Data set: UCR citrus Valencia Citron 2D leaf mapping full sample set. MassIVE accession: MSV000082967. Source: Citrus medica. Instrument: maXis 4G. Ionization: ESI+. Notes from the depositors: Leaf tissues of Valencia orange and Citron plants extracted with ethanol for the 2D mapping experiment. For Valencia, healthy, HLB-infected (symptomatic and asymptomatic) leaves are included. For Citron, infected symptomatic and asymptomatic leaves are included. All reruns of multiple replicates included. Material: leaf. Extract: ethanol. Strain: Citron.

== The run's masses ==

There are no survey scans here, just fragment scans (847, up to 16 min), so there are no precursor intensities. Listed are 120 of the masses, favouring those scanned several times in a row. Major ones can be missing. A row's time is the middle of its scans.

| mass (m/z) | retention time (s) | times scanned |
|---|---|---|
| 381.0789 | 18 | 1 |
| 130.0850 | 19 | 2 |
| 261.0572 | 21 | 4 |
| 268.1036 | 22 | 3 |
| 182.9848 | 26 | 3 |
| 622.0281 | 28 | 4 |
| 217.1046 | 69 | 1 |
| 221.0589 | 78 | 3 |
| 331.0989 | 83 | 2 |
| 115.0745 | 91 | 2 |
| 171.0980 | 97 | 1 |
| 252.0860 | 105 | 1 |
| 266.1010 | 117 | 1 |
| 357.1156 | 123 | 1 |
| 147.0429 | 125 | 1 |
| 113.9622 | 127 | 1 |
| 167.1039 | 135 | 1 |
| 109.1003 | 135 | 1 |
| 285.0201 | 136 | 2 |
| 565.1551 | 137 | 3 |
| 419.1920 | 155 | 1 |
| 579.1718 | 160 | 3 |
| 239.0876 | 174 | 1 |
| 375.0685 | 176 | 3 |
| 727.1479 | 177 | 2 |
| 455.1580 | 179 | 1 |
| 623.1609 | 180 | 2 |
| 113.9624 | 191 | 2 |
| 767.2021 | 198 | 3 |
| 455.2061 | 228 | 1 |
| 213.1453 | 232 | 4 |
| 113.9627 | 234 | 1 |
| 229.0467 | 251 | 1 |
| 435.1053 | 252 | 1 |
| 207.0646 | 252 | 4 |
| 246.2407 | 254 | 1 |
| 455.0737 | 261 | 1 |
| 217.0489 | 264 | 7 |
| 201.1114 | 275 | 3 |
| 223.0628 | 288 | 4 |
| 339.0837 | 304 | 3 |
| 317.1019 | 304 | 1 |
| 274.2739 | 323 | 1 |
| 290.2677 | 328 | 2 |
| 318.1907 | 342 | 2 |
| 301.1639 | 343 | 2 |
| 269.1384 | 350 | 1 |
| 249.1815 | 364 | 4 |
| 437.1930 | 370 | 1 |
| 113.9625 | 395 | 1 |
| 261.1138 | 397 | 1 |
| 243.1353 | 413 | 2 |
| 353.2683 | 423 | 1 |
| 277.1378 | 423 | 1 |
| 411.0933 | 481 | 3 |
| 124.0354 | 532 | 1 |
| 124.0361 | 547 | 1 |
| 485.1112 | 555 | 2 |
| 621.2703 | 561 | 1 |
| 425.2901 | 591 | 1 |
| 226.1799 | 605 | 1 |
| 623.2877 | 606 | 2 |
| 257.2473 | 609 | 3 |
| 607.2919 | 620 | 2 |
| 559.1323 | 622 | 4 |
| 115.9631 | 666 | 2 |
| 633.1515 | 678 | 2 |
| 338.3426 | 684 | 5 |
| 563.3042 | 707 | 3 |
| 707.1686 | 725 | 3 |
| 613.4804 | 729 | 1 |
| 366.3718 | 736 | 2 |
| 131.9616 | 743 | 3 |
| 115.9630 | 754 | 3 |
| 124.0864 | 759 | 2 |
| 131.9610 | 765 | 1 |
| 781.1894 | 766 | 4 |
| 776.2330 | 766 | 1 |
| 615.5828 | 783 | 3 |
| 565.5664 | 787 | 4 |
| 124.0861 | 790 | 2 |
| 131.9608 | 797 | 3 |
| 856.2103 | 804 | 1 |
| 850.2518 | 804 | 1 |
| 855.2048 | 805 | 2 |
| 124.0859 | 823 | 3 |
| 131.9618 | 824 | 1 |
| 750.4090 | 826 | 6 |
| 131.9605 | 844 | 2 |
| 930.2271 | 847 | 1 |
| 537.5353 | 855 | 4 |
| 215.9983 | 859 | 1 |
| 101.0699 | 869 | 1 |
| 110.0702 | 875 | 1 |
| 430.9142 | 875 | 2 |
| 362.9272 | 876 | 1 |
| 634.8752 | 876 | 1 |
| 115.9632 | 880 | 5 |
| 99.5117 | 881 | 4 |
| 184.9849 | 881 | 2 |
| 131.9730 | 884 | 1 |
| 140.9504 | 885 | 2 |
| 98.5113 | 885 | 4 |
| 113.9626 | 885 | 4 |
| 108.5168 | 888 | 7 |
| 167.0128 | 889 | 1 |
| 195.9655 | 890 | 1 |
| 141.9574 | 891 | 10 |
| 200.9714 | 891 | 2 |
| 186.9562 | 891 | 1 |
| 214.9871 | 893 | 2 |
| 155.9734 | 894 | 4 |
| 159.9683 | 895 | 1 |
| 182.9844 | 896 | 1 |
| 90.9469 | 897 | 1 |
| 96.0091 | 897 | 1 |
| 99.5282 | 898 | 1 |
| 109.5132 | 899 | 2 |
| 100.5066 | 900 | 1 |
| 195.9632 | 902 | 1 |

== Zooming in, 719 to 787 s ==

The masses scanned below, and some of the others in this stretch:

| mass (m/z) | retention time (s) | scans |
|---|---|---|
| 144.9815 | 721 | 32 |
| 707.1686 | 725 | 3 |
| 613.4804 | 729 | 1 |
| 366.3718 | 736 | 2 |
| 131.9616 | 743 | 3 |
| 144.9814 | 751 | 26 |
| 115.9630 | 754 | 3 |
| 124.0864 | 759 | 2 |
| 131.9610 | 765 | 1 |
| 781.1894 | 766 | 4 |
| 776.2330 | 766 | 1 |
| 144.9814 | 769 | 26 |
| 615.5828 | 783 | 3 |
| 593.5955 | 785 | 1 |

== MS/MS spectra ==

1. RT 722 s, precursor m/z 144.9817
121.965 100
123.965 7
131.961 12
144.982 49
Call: Likely inorganic or metal-containing ion.

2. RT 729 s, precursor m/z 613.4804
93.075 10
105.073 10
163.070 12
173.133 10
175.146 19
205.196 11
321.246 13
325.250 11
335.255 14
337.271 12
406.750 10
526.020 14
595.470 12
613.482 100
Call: Ion C39H65O5+, likely [M+H]+ of C39H64O5; structure open.

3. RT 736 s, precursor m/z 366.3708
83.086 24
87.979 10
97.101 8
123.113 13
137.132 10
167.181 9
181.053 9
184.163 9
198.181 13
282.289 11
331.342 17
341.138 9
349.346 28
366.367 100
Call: Unassigned.

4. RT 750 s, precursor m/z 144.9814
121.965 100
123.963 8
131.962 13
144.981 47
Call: Likely inorganic or metal-containing ion.

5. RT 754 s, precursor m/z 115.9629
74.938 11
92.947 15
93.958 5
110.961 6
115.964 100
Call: Likely inorganic or metal-containing ion.

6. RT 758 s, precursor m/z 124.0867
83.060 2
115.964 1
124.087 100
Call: Composition C6H10N3+; not identified further. A better scan would help confirm this.
Annotated peaks: 83.060 C4H7N2+ (C2H3N lost) | 124.087 C6H10N3+ precursor

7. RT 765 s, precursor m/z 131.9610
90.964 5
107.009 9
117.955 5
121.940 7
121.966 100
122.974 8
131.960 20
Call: Likely inorganic or metal-containing ion. A better scan would help confirm this.

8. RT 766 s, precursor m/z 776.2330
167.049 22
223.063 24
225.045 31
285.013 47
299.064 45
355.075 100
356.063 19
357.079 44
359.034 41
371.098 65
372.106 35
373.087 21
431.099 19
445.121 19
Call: Likely siloxane background ion. A better scan would help confirm this.

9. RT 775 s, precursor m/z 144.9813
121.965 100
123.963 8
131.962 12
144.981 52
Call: Likely inorganic or metal-containing ion.

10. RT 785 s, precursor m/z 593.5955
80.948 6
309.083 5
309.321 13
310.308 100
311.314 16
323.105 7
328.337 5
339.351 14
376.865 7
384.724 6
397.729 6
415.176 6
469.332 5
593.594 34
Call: Tentative composition C38H77N2O2+. A better scan would help confirm this.
Annotated peaks: 310.308 C20H40NO+ | 593.594 C38H77N2O2+ precursor
Candidates for C38H76N2O2 [M+H]+, with the chance of each: 0.28 CCCCCCCCCCCCCCCCCC(=O)NCCNC(=O)CCCCCCCCCCCCCCCCC | 0.11 CC(C)CCCCCCCCCCCCCCC(=O)NCCNC(=O)CCCCCCCCCCCCCCC(C)C | 0.61 not listed

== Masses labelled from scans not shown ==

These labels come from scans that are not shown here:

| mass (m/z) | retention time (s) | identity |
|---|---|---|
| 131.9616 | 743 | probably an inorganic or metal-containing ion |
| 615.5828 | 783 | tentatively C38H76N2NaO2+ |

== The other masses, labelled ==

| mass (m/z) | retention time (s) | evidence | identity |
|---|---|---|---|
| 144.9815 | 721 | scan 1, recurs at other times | probably an inorganic or metal-containing ion (perhaps background, or a peak's tail) |
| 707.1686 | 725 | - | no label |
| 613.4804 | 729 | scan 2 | probably C39H64O5 [M+H]+ |
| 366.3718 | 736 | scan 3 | no label |
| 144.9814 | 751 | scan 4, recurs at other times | probably an inorganic or metal-containing ion (perhaps background, or a peak's tail) |
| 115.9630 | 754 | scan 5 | probably an inorganic or metal-containing ion |
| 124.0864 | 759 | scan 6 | probably C6H10N3+ |
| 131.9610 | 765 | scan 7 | probably an inorganic or metal-containing ion |
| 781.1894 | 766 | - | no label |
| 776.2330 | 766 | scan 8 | probably a siloxane background ion |
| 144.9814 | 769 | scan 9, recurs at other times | probably an inorganic or metal-containing ion (perhaps background, or a peak's tail) |
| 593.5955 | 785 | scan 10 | tentatively C38H77N2O2+ |